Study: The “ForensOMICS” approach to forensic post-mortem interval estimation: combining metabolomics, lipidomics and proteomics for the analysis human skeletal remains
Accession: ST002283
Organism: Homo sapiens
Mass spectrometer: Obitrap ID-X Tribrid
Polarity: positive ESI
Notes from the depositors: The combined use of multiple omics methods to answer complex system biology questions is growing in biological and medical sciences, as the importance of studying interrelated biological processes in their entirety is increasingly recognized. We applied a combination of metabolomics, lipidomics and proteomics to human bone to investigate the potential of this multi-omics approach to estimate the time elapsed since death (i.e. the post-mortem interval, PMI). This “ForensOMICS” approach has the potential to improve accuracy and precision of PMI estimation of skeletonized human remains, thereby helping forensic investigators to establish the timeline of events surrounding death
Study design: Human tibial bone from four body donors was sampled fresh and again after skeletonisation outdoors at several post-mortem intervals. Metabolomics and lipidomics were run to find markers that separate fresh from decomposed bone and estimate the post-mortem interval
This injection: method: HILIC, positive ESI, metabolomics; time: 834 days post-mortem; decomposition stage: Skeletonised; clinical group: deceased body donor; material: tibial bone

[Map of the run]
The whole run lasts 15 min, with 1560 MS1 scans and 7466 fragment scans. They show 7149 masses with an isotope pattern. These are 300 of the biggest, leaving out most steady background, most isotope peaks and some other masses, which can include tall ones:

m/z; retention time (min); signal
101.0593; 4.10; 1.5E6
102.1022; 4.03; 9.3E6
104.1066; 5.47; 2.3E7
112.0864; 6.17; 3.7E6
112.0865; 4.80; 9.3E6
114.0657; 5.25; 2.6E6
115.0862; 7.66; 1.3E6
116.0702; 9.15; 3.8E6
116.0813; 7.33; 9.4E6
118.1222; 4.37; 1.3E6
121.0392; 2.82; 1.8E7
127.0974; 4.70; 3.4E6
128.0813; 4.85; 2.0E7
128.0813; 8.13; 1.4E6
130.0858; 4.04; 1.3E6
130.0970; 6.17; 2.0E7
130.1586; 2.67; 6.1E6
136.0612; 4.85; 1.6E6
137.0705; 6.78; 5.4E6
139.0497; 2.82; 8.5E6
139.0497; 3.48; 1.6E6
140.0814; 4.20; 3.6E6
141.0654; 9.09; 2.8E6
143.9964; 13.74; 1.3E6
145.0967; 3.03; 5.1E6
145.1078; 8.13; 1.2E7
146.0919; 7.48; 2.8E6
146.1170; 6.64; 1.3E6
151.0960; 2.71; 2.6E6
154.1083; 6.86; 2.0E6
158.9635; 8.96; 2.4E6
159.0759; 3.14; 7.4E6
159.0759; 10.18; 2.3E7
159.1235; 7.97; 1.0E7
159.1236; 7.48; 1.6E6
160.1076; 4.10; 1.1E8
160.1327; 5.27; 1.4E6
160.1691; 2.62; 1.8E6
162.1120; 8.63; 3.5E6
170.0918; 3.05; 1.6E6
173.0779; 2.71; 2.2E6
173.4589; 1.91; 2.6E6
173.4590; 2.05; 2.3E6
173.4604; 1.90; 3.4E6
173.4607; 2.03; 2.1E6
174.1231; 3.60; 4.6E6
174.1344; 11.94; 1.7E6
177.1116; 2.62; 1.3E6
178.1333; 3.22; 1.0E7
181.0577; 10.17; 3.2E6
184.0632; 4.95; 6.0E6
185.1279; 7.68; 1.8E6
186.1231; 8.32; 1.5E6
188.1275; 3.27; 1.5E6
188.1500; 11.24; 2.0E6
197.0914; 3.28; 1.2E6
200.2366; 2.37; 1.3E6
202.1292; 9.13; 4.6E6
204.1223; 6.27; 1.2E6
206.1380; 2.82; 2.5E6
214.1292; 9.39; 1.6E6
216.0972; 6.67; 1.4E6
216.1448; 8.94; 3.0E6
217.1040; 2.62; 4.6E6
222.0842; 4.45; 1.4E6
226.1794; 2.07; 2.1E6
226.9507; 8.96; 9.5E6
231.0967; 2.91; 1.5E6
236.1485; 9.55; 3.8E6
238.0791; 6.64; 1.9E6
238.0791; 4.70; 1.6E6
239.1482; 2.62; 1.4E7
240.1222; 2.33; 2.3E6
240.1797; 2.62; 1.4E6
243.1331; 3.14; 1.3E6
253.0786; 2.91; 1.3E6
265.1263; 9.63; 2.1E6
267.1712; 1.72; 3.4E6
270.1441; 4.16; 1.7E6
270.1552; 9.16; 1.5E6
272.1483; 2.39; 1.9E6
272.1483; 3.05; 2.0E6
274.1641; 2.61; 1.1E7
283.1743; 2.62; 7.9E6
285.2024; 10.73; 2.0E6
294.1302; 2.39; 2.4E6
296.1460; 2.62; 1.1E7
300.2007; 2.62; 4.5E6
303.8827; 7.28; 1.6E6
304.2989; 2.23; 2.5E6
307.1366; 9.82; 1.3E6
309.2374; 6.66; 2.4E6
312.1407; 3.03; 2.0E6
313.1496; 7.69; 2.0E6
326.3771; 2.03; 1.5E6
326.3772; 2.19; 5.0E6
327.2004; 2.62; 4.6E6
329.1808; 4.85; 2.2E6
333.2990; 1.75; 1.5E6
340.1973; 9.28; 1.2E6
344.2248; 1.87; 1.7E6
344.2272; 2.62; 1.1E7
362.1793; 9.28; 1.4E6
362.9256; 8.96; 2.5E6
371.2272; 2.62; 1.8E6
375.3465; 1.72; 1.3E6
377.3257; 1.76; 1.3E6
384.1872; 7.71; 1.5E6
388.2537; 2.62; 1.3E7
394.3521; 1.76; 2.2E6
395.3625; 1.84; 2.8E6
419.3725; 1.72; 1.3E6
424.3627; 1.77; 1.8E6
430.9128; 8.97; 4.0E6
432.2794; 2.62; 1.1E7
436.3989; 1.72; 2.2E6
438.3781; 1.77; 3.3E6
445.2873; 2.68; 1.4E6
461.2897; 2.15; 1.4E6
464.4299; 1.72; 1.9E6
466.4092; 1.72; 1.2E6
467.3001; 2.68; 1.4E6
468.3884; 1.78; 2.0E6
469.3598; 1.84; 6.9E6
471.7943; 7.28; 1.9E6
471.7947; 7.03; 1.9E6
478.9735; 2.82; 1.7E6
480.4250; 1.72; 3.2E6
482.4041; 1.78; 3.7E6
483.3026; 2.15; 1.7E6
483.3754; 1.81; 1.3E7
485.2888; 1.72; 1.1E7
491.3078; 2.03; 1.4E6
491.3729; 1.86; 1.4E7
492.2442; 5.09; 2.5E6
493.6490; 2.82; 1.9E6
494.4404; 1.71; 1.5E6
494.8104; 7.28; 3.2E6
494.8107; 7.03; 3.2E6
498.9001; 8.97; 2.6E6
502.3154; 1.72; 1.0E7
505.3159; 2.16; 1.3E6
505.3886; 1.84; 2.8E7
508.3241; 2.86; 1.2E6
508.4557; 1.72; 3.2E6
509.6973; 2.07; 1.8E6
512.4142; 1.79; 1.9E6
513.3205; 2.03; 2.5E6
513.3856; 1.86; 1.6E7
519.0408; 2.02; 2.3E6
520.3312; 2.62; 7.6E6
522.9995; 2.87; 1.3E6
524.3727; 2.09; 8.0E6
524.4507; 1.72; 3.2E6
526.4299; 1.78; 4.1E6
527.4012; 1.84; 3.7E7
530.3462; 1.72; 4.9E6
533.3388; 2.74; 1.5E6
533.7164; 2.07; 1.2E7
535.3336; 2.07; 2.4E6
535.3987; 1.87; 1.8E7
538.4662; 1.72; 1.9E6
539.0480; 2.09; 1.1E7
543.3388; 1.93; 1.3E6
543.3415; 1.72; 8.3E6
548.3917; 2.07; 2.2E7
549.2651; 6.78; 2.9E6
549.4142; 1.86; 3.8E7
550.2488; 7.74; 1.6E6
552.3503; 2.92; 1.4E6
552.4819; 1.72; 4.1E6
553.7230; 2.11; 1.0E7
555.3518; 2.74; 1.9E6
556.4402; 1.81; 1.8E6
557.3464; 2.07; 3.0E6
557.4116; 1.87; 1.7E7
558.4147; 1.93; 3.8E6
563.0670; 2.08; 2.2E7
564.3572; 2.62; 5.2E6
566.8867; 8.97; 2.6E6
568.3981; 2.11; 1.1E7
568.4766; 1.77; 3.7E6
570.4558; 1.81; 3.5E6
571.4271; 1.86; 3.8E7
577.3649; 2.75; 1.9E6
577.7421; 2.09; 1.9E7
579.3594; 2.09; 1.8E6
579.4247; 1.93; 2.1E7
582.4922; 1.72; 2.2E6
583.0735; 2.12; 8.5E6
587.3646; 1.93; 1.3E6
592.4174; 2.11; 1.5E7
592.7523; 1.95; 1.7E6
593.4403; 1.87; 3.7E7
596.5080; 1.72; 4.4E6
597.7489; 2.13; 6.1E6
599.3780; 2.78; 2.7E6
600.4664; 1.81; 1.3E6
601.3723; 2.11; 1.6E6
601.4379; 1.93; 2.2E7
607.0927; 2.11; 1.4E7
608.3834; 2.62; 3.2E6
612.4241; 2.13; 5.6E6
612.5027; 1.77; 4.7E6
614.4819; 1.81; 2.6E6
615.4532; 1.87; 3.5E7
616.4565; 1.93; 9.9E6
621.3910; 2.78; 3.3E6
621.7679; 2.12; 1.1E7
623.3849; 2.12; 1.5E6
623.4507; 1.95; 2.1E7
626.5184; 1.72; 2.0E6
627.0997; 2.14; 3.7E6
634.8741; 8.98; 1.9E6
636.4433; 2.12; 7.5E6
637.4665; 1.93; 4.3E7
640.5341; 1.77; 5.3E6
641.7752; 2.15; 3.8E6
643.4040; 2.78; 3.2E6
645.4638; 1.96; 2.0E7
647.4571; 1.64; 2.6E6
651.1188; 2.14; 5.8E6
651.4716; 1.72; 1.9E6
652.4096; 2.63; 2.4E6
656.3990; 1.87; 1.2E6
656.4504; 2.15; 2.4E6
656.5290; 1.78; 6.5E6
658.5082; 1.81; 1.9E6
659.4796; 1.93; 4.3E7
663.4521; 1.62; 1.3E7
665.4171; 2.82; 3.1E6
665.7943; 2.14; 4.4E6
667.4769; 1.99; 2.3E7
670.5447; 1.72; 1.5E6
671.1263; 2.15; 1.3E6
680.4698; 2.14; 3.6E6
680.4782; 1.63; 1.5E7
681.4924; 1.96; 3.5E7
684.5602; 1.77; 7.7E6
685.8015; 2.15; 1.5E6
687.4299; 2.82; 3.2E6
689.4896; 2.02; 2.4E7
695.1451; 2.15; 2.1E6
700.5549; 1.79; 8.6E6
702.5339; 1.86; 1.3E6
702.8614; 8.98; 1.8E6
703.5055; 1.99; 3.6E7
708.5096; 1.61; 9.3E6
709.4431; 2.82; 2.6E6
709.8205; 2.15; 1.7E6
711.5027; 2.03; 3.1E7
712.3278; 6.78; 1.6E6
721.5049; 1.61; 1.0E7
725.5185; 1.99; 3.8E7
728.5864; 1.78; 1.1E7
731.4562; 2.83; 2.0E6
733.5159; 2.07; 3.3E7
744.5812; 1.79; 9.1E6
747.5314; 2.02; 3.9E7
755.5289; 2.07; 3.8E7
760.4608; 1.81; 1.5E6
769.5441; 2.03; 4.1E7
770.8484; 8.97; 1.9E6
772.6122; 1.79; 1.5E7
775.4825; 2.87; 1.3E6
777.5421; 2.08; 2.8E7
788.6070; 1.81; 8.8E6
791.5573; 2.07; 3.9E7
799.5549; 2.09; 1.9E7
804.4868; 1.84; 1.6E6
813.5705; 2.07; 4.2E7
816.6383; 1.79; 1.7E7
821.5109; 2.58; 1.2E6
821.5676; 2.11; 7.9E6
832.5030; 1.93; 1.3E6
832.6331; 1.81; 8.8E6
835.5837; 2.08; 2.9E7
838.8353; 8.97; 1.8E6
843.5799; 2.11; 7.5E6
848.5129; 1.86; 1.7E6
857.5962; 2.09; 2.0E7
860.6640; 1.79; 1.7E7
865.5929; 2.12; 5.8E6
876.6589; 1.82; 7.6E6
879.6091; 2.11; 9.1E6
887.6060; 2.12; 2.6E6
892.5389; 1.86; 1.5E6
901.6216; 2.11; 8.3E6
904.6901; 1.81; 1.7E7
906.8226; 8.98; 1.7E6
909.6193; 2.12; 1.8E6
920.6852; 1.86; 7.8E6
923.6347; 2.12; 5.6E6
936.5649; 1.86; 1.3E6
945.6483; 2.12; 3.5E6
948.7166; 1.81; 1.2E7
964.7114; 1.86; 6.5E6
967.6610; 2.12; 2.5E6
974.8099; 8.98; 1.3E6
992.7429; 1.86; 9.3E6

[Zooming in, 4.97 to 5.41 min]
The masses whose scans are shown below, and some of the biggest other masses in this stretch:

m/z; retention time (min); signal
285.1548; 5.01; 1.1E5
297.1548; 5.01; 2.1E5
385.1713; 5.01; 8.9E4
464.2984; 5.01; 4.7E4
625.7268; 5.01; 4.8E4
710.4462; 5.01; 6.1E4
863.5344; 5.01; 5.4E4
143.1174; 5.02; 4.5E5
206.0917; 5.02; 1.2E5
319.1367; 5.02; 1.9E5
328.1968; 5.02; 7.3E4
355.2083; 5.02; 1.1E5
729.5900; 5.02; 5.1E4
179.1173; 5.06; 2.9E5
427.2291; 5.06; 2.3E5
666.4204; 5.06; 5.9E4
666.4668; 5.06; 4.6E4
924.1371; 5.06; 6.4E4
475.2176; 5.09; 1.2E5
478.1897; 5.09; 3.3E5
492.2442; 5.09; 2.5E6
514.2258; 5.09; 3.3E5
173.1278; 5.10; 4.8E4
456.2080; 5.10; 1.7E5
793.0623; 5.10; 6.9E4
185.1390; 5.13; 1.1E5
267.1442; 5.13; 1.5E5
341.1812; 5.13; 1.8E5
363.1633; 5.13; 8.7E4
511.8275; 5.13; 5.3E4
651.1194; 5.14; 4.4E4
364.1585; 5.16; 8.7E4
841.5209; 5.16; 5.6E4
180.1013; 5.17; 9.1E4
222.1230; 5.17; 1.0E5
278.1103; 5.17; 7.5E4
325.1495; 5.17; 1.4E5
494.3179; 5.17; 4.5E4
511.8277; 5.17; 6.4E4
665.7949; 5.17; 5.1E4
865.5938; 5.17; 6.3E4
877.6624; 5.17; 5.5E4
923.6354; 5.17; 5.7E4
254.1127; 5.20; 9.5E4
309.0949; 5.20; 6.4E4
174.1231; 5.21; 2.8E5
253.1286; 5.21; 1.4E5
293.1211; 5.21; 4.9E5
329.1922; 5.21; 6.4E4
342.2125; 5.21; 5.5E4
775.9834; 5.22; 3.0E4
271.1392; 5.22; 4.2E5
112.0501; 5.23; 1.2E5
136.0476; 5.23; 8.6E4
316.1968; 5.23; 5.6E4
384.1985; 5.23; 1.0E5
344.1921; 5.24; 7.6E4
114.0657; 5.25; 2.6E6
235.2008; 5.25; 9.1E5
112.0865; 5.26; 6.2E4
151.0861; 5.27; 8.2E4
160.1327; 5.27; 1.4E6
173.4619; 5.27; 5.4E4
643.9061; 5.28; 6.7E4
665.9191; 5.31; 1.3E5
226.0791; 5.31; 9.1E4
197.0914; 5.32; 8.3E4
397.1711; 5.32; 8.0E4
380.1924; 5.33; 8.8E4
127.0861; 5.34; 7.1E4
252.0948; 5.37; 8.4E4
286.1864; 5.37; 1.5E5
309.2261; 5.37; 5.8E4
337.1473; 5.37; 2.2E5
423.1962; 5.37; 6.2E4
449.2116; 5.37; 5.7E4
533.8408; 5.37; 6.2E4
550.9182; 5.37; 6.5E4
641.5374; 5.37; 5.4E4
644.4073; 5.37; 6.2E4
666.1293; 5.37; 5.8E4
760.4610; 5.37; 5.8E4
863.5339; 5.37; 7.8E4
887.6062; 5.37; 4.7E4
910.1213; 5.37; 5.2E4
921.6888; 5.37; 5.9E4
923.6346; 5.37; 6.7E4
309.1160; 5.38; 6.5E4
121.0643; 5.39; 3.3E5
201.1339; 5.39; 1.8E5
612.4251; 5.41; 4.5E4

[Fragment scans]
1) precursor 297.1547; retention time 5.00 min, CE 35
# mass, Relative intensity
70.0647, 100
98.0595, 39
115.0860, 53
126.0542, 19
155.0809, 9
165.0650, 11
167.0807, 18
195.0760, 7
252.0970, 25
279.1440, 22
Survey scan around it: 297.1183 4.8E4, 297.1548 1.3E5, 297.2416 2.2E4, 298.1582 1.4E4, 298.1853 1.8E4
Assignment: Likely formula C13H20N4O4 ([M+H]+, ion C13H21N4O4+). (p = 0.96).
Structure candidates for C13H20N4O4 [M+H]+, most likely first:
- 0.13 NC(=O)C1CCCN1C(=O)CNC(=O)C1CCCN1C=O (in silico)
- 0.04 CC(NC(=O)C1CCC(=O)N1)C(=O)N1CCCC1C(N)=O
- 0.83 other
Annotated peaks:
- 70.0647 = C4H8N+
- 98.0595 = C5H8NO+
- 115.0860 = C5H11N2O+
- 126.0542 = C6H8NO2+
- 155.0809 = C7H11N2O2+
- 165.0650 = C8H9N2O2+
- 167.0807 = C8H11N2O2+
- 195.0760 = C9H11N2O3+
- 252.0970 = C11H14N3O4+ (loss of C2H7N)
- 279.1440 = C13H19N4O3+ (loss of H2O)

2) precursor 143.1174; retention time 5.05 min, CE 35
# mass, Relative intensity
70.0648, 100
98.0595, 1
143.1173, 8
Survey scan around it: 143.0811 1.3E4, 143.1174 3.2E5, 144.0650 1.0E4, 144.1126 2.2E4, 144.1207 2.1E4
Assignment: Composition C7H15N2O+; not identified further. (p = 1.00).
Annotated peaks:
- 70.0648 = C4H8N+ (loss of C3H7NO)
- 143.1173 = C7H15N2O+ precursor

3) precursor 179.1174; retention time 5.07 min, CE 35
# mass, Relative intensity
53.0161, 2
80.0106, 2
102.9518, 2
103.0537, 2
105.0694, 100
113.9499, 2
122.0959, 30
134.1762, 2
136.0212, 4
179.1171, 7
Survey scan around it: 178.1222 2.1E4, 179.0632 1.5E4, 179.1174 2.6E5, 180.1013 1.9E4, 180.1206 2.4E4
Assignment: Composition C10H15N2O+; not identified further. (p = 1.00).
Annotated peaks:
- 105.0694 = C8H9+ (loss of C2H6N2O)
- 122.0959 = C8H12N+ (loss of C2H3NO)
- 179.1171 = C10H15N2O+ precursor

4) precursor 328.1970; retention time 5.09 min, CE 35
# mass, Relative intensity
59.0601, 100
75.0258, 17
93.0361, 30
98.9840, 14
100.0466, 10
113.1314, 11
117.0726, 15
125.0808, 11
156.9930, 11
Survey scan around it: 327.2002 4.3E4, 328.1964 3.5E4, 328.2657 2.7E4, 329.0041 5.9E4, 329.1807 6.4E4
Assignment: Best ion formula, uncertain: C14H26N5O4+. Another ion of the same compound would help confirm this. (p = 0.71) The spectrum may be mixed.
Annotated peaks:
- 59.0601 = C2H7N2+
- 113.1314 = C8H17+
- 125.0808 = C5H9N4+

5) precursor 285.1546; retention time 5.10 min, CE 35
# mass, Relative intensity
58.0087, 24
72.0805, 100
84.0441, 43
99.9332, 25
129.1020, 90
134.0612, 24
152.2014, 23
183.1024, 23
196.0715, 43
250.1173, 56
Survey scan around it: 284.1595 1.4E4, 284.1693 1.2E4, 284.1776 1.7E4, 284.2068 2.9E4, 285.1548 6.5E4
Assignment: Best ion formula, uncertain: C12H21N4O4+. (p = 0.52).
Annotated peaks:
- 72.0805 = C4H10N+
- 84.0441 = C4H6NO+
- 129.1020 = C6H13N2O+
- 196.0715 = C8H10N3O3+ (loss of C4H11NO)
- 250.1173 = C12H16N3O3+ (loss of H2O + NH3)

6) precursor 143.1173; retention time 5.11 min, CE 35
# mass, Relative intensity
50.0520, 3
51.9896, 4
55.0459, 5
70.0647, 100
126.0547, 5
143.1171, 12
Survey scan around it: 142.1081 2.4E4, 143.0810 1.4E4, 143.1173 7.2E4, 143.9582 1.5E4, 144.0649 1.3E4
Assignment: Likely formula C7H14N2O ([M+H]+, ion C7H15N2O+). (p = 0.75).
Structure candidates for C7H14N2O [M+H]+, most likely first:
- 0.26 N,N-dimethylpyrrolidine-2-carboxamide, CN(C)C(=O)C1CCCN1
- 0.74 other
Annotated peaks:
- 70.0647 = C4H8N+ (loss of C3H7NO)
- 143.1171 = C7H15N2O+ precursor

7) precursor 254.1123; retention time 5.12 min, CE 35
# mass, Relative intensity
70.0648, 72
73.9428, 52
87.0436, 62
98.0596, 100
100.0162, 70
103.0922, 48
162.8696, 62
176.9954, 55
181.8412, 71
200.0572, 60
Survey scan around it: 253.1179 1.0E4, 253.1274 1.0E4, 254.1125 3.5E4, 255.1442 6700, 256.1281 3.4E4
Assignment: Best ion formula, uncertain: C11H16N3O4+. This scan alone may not settle the call.

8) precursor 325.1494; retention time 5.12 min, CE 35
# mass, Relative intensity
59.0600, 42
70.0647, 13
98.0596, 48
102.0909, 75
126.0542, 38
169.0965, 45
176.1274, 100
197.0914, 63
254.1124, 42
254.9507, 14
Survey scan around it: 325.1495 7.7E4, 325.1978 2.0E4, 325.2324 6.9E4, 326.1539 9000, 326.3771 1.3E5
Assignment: Composition C14H21N4O5+; not identified further. (p = 0.93).
Annotated peaks:
- 59.0600 = C2H7N2+
- 70.0647 = C4H8N+
- 98.0596 = C5H8NO+
- 102.0909 = C5H12NO+
- 126.0542 = C6H8NO2+
- 169.0965 = C8H13N2O2+
- 176.1274 = C8H18NO3+
- 197.0914 = C9H13N2O3+
- 254.1124 = C11H16N3O4+ (loss of C3H5NO)

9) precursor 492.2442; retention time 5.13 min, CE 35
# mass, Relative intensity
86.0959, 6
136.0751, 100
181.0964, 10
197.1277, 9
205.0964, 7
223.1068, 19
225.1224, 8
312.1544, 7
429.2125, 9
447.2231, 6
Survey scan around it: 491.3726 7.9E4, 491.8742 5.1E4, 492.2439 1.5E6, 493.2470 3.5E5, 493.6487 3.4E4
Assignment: Likely formula C23H33N5O7 ([M+H]+, ion C23H34N5O7+). (p = 0.90). Class: Polypeptides.
Structure candidates for C23H33N5O7 [M+H]+, most likely first:
- 0.14 CC(C)CC(NC(=O)C1CCC(=O)N1)C(=O)NC(CO)C(=O)NC(Cc1ccc(O)cc1)C(N)=O (in silico)
- 0.86 other
Annotated peaks:
- 86.0959 = C5H12N+
- 136.0751 = C8H10NO+
- 181.0964 = C9H13N2O2+
- 197.1277 = C10H17N2O2+
- 205.0964 = C11H13N2O2+
- 223.1068 = C11H15N2O3+
- 225.1224 = C11H17N2O3+
- 312.1544 = C14H22N3O5+
- 429.2125 = C22H29N4O5+ (loss of CH5NO2)
- 447.2231 = C22H31N4O6+ (loss of CH3NO)

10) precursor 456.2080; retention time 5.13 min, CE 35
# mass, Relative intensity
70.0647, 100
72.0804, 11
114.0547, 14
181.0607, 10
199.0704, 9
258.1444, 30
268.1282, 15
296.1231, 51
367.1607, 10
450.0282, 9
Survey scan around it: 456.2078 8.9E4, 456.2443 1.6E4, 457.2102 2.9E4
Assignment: Likely metal adduct ion. (p = 0.64)

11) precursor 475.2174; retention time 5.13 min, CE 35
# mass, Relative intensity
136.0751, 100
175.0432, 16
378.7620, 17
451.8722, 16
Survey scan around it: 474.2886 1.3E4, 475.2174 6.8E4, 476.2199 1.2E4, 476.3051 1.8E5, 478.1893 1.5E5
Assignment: Best ion formula, uncertain: C23H31N4O7+. This scan alone may not settle the call. (p = 0.77).
Annotated peaks:
- 136.0751 = C8H10NO+

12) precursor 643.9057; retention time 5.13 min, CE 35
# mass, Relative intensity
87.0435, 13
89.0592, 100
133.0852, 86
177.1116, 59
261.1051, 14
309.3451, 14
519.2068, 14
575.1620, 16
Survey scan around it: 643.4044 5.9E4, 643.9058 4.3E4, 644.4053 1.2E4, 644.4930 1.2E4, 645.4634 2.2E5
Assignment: No formula scored well. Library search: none. The spectrum may be mixed.

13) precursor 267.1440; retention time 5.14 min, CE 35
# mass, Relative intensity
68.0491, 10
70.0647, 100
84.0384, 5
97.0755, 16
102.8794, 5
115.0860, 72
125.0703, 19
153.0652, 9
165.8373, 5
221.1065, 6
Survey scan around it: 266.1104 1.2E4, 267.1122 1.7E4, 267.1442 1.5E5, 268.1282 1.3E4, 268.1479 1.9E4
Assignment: Likely formula C12H18N4O3 ([M+H]+, ion C12H19N4O3+). (p = 0.89). Class: Carboxylic acids and derivatives.
Annotated peaks:
- 68.0491 = C4H6N+
- 70.0647 = C4H8N+
- 97.0755 = C5H9N2+
- 115.0860 = C5H11N2O+
- 125.0703 = C6H9N2O+
- 153.0652 = C7H9N2O2+

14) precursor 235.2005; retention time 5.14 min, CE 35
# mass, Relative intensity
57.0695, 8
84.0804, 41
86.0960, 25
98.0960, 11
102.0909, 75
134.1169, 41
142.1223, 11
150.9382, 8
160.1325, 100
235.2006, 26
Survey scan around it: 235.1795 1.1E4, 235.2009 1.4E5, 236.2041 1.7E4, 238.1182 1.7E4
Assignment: Tentatively 1-[2-[bis(2-hydroxypropyl)amino]ethylamino]propan-2-ol, CC(O)CNCCN(CC(C)O)CC(C)O (C11H26N2O3, [M+H]+). (p = 0.60).
Structure candidates for C11H26N2O3 [M+H]+, most likely first:
- 0.60 1-[2-[bis(2-hydroxypropyl)amino]ethylamino]propan-2-ol, CC(O)CNCCN(CC(C)O)CC(C)O
- 0.40 other
Annotated peaks:
- 57.0695 = C4H9+
- 84.0804 = C5H10N+
- 86.0960 = C5H12N+
- 98.0960 = C6H12N+
- 102.0909 = C5H12NO+
- 134.1169 = C6H16NO2+
- 142.1223 = C8H16NO+
- 160.1325 = C8H18NO2+ (loss of C3H9NO)
- 235.2006 = C11H27N2O3+ precursor

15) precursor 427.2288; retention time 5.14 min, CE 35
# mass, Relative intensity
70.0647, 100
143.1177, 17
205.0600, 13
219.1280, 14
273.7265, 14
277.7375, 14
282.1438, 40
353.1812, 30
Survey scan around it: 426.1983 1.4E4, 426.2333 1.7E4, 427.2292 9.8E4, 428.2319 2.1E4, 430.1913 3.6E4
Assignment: Likely formula C18H30N6O6 ([M+H]+, ion C18H31N6O6+). (p = 0.73).
Structure candidates for C18H30N6O6 [M+H]+, most likely first:
- 0.13 CC(NC(=O)C1CCCN1C(=O)C1CCCN1C(=O)C(N)CO)C(=O)NCC(N)=O (in silico)
- 0.87 other
Annotated peaks:
- 70.0647 = C4H8N+
- 143.1177 = C7H15N2O+
- 205.0600 = C10H9N2O3+
- 282.1438 = C13H20N3O4+

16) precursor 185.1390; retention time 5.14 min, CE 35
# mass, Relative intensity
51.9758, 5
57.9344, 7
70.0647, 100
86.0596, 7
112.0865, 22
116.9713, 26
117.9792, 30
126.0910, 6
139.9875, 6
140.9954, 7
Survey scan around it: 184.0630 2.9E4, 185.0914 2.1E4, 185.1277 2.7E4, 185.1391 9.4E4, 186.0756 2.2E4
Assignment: Composition C8H17N4O+; not identified further. (p = 0.97).
Annotated peaks:
- 70.0647 = C4H8N+
- 86.0596 = C4H8NO+ (loss of C4H9N3)
- 112.0865 = C5H10N3+ (loss of C3H7NO)
- 126.0910 = C7H12NO+ (loss of CH5N3)

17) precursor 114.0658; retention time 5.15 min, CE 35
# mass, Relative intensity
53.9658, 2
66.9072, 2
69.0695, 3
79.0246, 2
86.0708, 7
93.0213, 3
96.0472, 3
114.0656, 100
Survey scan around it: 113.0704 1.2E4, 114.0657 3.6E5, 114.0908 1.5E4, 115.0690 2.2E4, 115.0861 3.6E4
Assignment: Likely formula C4H7N3O ([M+H]+, ion C4H8N3O+).

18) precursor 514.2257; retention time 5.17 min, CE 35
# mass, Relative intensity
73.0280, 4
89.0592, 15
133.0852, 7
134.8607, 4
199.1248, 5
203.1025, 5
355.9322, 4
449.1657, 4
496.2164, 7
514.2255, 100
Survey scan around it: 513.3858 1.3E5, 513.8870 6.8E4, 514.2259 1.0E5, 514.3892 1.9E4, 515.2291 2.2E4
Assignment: Appears at about the same time as scan 9, and the two masses fit one molecule, C23H33N5O7, as [M+H]+ there and [M+Na]+ here. That would make the ion C23H33N5NaO7+.
Annotated peaks:
- 73.0280 = C3H5O2+
- 89.0592 = C4H9O2+
- 133.0852 = C6H13O3+
- 514.2255 = C23H33N5NaO7+ precursor

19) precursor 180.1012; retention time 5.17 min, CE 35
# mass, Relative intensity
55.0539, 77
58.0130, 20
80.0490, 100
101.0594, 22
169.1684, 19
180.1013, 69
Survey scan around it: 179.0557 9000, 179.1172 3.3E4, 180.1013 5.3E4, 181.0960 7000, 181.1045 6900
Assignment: Likely formula C10H13NO2 ([M+H]+, ion C10H14NO2+). (p = 0.73).
Annotated peaks:
- 55.0539 = C4H7+
- 80.0490 = C5H6N+
- 101.0594 = C5H9O2+ (loss of C5H5N)
- 180.1013 = C10H14NO2+ precursor

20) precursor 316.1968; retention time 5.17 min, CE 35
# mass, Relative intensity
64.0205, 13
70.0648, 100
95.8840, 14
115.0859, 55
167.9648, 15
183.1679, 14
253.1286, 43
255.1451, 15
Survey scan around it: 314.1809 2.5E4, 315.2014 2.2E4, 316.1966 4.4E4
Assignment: No formula scored well. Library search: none.

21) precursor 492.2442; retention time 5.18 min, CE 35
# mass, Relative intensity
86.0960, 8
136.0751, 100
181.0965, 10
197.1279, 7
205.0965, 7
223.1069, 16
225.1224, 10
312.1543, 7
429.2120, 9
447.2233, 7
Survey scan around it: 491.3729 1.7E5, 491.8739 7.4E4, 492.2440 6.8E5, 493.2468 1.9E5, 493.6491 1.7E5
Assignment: Likely formula C23H33N5O7 ([M+H]+, ion C23H34N5O7+). (p = 0.90). Class: Polypeptides.
Structure candidates for C23H33N5O7 [M+H]+, most likely first:
- 0.14 CC(C)CC(NC(=O)C1CCC(=O)N1)C(=O)NC(CO)C(=O)NC(Cc1ccc(O)cc1)C(N)=O (in silico)
- 0.86 other
Annotated peaks:
- 86.0960 = C5H12N+
- 136.0751 = C8H10NO+
- 181.0965 = C9H13N2O2+
- 197.1279 = C10H17N2O2+
- 205.0965 = C11H13N2O2+
- 223.1069 = C11H15N2O3+
- 225.1224 = C11H17N2O3+
- 312.1543 = C14H22N3O5+
- 429.2120 = C22H29N4O5+ (loss of CH5NO2)

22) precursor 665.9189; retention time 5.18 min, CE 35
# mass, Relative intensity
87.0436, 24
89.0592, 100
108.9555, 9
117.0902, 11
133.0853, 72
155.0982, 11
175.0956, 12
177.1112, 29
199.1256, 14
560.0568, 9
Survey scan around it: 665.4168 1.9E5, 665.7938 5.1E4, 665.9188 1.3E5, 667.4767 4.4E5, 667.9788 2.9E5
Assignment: No formula scored well. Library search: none. The spectrum may be mixed.

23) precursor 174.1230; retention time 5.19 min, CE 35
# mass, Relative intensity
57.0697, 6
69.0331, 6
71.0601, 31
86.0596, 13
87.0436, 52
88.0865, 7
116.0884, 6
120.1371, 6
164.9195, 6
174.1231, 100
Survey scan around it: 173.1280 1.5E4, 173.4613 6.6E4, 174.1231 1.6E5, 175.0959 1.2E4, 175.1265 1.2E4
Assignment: Likely formula C7H15N3O2 ([M+H]+, ion C7H16N3O2+). (p = 0.85). Class: Carboxylic acids and derivatives.
Structure candidates for C7H15N3O2 [M+H]+, most likely first:
- 0.07 4-[[amino(dimethylamino)methylidene]amino]butanoic acid, CN(C)C(N)=NCCCC(=O)O
- 0.03 CN=C(NC)NCCCC(=O)O (in silico)
- 0.90 other
Annotated peaks:
- 57.0697 = C4H9+
- 69.0331 = C4H5O+
- 71.0601 = C3H7N2+
- 86.0596 = C4H8NO+ (loss of C3H8N2O)
- 87.0436 = C4H7O2+ (loss of C3H9N3)
- 88.0865 = C3H10N3+ (loss of C4H6O2)
- 174.1231 = C7H16N3O2+ precursor

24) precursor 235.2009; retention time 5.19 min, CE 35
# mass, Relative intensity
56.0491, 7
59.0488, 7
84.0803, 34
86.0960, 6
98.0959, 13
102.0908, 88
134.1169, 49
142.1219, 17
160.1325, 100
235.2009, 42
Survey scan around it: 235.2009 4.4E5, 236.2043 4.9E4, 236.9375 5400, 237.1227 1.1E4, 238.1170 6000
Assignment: Tentatively 1-[2-[bis(2-hydroxypropyl)amino]ethylamino]propan-2-ol, CC(O)CNCCN(CC(C)O)CC(C)O (C11H26N2O3, [M+H]+). (p = 0.60).
Structure candidates for C11H26N2O3 [M+H]+, most likely first:
- 0.60 1-[2-[bis(2-hydroxypropyl)amino]ethylamino]propan-2-ol, CC(O)CNCCN(CC(C)O)CC(C)O
- 0.40 other
Annotated peaks:
- 56.0491 = C3H6N+
- 59.0488 = C3H7O+
- 84.0803 = C5H10N+
- 86.0960 = C5H12N+
- 98.0959 = C6H12N+
- 102.0908 = C5H12NO+
- 134.1169 = C6H16NO2+
- 142.1219 = C8H16NO+
- 160.1325 = C8H18NO2+ (loss of C3H9NO)
- 235.2009 = C11H27N2O3+ precursor

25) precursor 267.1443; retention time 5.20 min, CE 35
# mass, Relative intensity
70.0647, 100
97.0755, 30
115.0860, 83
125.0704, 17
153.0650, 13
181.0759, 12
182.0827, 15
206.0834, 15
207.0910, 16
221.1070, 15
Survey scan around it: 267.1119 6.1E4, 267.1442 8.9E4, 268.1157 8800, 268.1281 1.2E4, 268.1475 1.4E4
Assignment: Likely formula C12H18N4O3 ([M+H]+, ion C12H19N4O3+). (p = 0.85). Class: Carboxylic acids and derivatives.
Annotated peaks:
- 70.0647 = C4H8N+
- 97.0755 = C5H9N2+
- 115.0860 = C5H11N2O+
- 125.0704 = C6H9N2O+
- 153.0650 = C7H9N2O2+

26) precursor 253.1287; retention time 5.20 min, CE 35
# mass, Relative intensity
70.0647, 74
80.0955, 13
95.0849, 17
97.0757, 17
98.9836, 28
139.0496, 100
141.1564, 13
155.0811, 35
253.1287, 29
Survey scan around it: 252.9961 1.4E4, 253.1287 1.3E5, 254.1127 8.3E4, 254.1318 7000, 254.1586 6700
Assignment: Best ion formula, uncertain: C11H17N4O3+. (p = 0.79). Class: Carboxylic acids and derivatives.
Structure candidates for C11H16N4O3 [M+H]+, most likely first:
- 0.32 Cc1cc(NC(=O)CNC(=O)C2CCCN2)no1
- 0.68 other
Annotated peaks:
- 70.0647 = C4H8N+
- 95.0849 = C7H11+
- 97.0757 = C5H9N2+
- 139.0496 = C6H7N2O2+
- 155.0811 = C7H11N2O2+ (loss of C4H6N2O)
- 253.1287 = C11H17N4O3+ precursor

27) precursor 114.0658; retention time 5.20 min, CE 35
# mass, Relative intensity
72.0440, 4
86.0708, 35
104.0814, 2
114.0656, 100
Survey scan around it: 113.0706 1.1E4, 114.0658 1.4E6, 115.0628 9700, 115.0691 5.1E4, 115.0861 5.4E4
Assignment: Likely formula C4H7N3O ([M+H]+, ion C4H8N3O+). (p = 0.84).
Structure candidates for C4H7N3O [M+H]+, most likely first:
- 0.34 Creatinine, CN1CC(=O)NC1=N
- 0.66 other
Annotated peaks:
- 72.0440 = C3H6NO+ (loss of CH2N2)
- 86.0708 = C3H8N3+ (loss of CO)
- 114.0656 = C4H8N3O+ precursor

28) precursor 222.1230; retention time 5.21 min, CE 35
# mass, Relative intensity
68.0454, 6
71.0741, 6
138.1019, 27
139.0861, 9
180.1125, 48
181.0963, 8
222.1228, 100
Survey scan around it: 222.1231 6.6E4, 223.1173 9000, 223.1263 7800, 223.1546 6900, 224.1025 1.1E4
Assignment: Likely formula C11H15N3O2 ([M+H]+, ion C11H16N3O2+). (p = 0.76).
Structure candidates for C11H15N3O2 [M+H]+, most likely first:
- 0.05 N-(5-acetamido-2,6-dimethyl-3-pyridinyl)acetamide, CC(=O)Nc1cc(NC(C)=O)c(C)nc1C
- 0.04 N-[[6-(acetamidomethyl)-2-pyridinyl]methyl]acetamide, CC(=O)NCc1cccc(CNC(C)=O)n1
- 0.03 N-(6-acetamido-4-ethyl-2-pyridinyl)acetamide, CCc1cc(NC(C)=O)nc(NC(C)=O)c1
- 0.88 other
Annotated peaks:
- 138.1019 = C7H12N3+ (loss of C4H4O2)
- 139.0861 = C7H11N2O+ (loss of C4H5NO)
- 180.1125 = C9H14N3O+ (loss of C2H2O)
- 181.0963 = C9H13N2O2+ (loss of C2H3N)
- 222.1228 = C11H16N3O2+ precursor

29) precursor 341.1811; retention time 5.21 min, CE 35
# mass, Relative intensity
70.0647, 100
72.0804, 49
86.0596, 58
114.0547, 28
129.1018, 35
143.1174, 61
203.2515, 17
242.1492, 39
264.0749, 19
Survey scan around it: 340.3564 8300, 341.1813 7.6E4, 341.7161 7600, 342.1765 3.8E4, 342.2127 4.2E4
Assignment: Tentative formulas, best first: C15H25N4O5+ 0.61. If right, neutral C15H24N4O5, [M+H]+. Under C15H25N4O5+: fragments: 242.1492 C11H20N3O3+, 143.1174 C7H15N2O+, 129.1018 C6H13N2O+, 114.0547 C5H8NO2+, 86.0596 C4H8NO+, 72.0804 C4H10N+, 70.0647 C4H8N+. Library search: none.

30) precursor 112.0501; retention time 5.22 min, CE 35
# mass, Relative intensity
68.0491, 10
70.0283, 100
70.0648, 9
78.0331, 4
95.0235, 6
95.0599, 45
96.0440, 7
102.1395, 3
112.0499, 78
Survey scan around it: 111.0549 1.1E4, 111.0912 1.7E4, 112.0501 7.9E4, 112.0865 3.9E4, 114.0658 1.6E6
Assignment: Likely formula C4H5N3O ([M+H]+, ion C4H6N3O+). (p = 1.00). Class: Diazines.
Structure candidates for C4H5N3O [M+H]+, most likely first:
- 0.44 Isocytosine, Nc1nc(=O)cc[nH]1
- 0.06 4-amino-5H-pyrimidin-2-one, NC1=NC(=O)N=CC1
- 0.50 other
Annotated peaks:
- 70.0283 = C3H4NO+ (loss of CH2N2)
- 95.0235 = C4H3N2O+ (loss of NH3)
- 112.0499 = C4H6N3O+ precursor

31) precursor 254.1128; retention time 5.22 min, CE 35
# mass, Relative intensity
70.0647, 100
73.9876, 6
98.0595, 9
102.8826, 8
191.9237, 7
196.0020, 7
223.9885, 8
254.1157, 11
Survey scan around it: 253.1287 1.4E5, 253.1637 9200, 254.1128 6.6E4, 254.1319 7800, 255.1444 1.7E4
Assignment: Best ion formula, uncertain: C11H16N3O4+. (p = 0.76).
Annotated peaks:
- 70.0647 = C4H8N+
- 73.9876 = CNO3+
- 98.0595 = C5H8NO+

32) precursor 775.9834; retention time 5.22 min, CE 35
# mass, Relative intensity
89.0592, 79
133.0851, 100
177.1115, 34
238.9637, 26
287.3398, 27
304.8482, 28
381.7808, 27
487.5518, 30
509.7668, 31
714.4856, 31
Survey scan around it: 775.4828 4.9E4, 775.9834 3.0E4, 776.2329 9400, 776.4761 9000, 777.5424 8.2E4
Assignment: No formula scored well. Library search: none. The spectrum may be mixed.

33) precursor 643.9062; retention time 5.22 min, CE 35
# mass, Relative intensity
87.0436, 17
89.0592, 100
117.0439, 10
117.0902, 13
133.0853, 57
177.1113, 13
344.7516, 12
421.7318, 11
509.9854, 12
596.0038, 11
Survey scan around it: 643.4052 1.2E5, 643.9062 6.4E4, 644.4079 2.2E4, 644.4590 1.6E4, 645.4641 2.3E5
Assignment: No formula scored well. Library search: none. The spectrum may be mixed.

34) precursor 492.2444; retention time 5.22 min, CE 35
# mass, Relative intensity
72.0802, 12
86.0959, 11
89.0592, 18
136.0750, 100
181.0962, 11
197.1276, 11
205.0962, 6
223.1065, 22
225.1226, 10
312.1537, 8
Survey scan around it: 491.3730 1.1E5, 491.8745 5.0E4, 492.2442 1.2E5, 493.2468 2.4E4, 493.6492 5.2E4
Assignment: Best ion formula, uncertain: C23H34N5O7+. (p = 0.63).
Annotated peaks:
- 72.0802 = C4H10N+
- 86.0959 = C5H12N+
- 89.0592 = C4H9O2+
- 136.0750 = C8H10NO+
- 181.0962 = C9H13N2O2+
- 197.1276 = C10H17N2O2+
- 205.0962 = C11H13N2O2+
- 223.1065 = C11H15N2O3+
- 225.1226 = C11H17N2O3+
- 312.1537 = C14H22N3O5+

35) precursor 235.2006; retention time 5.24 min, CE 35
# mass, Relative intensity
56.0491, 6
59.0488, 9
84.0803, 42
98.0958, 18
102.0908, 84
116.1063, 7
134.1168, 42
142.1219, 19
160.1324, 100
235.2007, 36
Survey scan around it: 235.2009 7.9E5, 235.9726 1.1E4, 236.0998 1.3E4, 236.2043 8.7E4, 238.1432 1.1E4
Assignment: Tentatively 1-[2-[bis(2-hydroxypropyl)amino]ethylamino]propan-2-ol, CC(O)CNCCN(CC(C)O)CC(C)O (C11H26N2O3, [M+H]+). (p = 0.60).
Structure candidates for C11H26N2O3 [M+H]+, most likely first:
- 0.60 1-[2-[bis(2-hydroxypropyl)amino]ethylamino]propan-2-ol, CC(O)CNCCN(CC(C)O)CC(C)O
- 0.40 other
Annotated peaks:
- 56.0491 = C3H6N+
- 59.0488 = C3H7O+
- 84.0803 = C5H10N+
- 98.0958 = C6H12N+
- 102.0908 = C5H12NO+
- 116.1063 = C6H14NO+
- 134.1168 = C6H16NO2+
- 142.1219 = C8H16NO+
- 160.1324 = C8H18NO2+ (loss of C3H9NO)
- 235.2007 = C11H27N2O3+ precursor

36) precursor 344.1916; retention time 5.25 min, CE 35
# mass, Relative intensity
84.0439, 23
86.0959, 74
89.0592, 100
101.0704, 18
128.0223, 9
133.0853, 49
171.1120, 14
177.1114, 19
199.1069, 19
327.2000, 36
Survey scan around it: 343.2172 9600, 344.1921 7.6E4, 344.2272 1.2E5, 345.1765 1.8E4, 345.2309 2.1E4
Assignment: No formula scored well. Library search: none. The spectrum may be mixed.

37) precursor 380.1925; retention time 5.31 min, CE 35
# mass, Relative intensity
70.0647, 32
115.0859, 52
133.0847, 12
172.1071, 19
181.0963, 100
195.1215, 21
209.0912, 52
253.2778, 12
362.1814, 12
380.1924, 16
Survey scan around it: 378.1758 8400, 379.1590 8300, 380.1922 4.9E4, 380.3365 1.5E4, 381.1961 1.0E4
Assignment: Mass differences fit H2O to 362.1814. No formula scored well. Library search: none.

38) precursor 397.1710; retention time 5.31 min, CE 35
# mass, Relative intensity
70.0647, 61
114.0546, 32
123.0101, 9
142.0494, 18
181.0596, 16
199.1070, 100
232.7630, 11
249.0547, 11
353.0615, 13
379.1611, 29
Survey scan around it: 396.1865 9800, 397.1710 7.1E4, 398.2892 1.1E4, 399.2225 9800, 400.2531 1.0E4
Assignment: Best ion formula, uncertain: C17H25N4O7+. (p = 0.53).
Annotated peaks:
- 70.0647 = C4H8N+
- 114.0546 = C5H8NO2+
- 142.0494 = C6H8NO3+
- 181.0596 = C8H9N2O3+
- 199.1070 = C9H15N2O3+

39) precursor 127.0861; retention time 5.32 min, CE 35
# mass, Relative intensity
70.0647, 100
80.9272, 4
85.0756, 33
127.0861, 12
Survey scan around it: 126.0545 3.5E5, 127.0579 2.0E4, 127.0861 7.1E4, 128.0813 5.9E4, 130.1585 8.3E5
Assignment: Likely formula C6H10N2O ([M+H]+, ion C6H11N2O+). (p = 0.75).
Structure candidates for C6H10N2O [M+H]+, most likely first:
- 0.15 4-Morpholineacetonitrile, N#CCN1CCOCC1
- 0.85 other
Annotated peaks:
- 70.0647 = C4H8N+ (loss of C2H3NO)
- 85.0756 = C4H9N2+ (loss of C2H2O)
- 127.0861 = C6H11N2O+ precursor

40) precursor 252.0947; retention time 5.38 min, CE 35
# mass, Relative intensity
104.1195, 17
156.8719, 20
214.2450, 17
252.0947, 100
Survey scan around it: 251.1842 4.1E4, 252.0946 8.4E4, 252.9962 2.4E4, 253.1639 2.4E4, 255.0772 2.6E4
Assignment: Best ion formula, uncertain: C9H15N3NaO4+. Another ion of the same compound would help confirm this.

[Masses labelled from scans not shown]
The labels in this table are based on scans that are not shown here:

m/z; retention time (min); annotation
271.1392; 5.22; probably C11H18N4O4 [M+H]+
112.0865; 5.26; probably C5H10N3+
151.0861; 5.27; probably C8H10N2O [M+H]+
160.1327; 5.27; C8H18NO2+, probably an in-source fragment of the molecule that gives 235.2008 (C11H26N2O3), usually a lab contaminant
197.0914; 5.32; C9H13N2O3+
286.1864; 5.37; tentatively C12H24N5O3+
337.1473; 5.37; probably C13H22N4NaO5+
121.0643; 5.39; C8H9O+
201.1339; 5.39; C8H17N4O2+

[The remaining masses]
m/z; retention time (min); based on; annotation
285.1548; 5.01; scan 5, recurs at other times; tentatively C12H21N4O4+ (perhaps background, or a peak's tail)
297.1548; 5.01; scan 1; probably C13H20N4O4 [M+H]+
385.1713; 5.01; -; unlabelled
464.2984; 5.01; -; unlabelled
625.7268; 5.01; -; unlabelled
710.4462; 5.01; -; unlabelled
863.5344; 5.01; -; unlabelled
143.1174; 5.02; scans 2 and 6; probably C7H14N2O [M+H]+
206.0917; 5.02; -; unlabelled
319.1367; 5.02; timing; probably [M+Na]+ of the molecule that gives 297.1548 (C13H20N4O4)
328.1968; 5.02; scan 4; tentatively C14H26N5O4+ (the spectrum may be mixed)
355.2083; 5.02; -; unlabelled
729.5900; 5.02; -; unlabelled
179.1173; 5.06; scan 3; C10H15N2O+
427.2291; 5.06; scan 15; probably C18H30N6O6 [M+H]+
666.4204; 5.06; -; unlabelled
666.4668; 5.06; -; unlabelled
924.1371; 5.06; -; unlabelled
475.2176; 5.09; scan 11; tentatively C23H31N4O7+
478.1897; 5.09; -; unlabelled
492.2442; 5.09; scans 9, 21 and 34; probably C23H33N5O7 [M+H]+
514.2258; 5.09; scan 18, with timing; probably [M+Na]+ of the molecule that gives 492.2442 (C23H33N5O7)
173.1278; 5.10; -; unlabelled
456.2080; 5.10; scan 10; probably a metal adduct ion
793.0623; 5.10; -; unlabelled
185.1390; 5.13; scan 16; C8H17N4O+
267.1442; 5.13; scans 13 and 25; probably C12H18N4O3 [M+H]+
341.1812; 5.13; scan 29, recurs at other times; unlabelled (perhaps background, or a peak's tail)
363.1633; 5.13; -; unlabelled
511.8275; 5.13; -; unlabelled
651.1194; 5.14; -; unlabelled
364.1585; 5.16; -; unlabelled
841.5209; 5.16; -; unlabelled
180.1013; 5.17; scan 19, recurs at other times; probably C10H13NO2 [M+H]+ (perhaps background, or a peak's tail)
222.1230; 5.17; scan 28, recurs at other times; probably C11H15N3O2 [M+H]+ (perhaps background, or a peak's tail)
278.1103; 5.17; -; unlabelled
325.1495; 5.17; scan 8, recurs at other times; C14H21N4O5+ (perhaps background, or a peak's tail)
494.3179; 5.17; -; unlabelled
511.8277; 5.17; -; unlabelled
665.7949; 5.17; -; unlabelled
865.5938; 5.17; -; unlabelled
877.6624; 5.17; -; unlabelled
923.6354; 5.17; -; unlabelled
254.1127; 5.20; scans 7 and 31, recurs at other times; tentatively C11H16N3O4+ (perhaps background, or a peak's tail)
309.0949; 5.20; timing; probably [M+K]+ of the molecule that gives 271.1392 (C11H18N4O4)
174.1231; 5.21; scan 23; probably C7H15N3O2 [M+H]+
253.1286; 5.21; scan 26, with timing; probably [M+H-H2O]+ of the molecule that gives 271.1392 (C11H18N4O4)
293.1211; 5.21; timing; probably [M+Na]+ of the molecule that gives 271.1392 (C11H18N4O4)
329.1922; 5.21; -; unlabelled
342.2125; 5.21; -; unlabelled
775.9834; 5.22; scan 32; unlabelled
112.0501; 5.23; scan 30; probably C4H5N3O [M+H]+
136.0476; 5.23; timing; probably [M+Na]+ of the molecule that gives 114.0657 (C4H7N3O)
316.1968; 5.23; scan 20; unlabelled
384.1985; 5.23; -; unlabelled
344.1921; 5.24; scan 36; unlabelled
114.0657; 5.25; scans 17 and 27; probably C4H7N3O [M+H]+
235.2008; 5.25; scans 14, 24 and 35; tentatively 1-[2-[bis(2-hydroxypropyl)amino]ethylamino]propan-2-ol, C11H26N2O3 [M+H]+, usually a lab contaminant
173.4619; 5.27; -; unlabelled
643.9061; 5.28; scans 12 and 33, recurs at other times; unlabelled (perhaps background, or a peak's tail)
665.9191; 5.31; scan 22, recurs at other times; unlabelled (perhaps background, or a peak's tail)
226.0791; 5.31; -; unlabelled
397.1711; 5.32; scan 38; tentatively C17H25N4O7+
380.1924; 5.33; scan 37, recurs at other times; unlabelled (perhaps background, or a peak's tail)
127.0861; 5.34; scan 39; probably C6H10N2O [M+H]+
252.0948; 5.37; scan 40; tentatively C9H15N3NaO4+
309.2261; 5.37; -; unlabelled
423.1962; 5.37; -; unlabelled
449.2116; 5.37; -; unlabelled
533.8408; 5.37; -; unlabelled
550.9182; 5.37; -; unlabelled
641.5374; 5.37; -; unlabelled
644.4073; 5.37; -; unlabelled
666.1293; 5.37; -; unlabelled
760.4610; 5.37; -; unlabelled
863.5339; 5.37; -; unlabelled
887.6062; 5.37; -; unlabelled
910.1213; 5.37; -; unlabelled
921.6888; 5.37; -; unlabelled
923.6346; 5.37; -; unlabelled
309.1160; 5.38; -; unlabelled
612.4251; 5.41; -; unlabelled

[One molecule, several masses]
- At 5.01 min, 2 masses probably come from one molecule, C13H20N4O4: 297.1548 [M+H]+ and 319.1367 [M+Na]+.
- At 5.09 min, 2 masses probably come from one molecule, C23H33N5O7: 492.2442 [M+H]+ and 514.2258 [M+Na]+.
- At 5.22 min, 4 masses probably come from one molecule, C11H18N4O4: 271.1392 [M+H]+, 293.1211 [M+Na]+, 309.0949 [M+K]+ and 253.1286 [M+H-H2O]+.
- At 5.25 min, 2 masses probably come from one molecule, tentatively 1-[2-[bis(2-hydroxypropyl)amino]ethylamino]propan-2-ol (C11H26N2O3), usually a lab contaminant: 235.2008 [M+H]+ and 160.1327 fragment.
- At 5.25 min, 2 masses probably come from one molecule, C4H7N3O: 114.0657 [M+H]+ and 136.0476 [M+Na]+.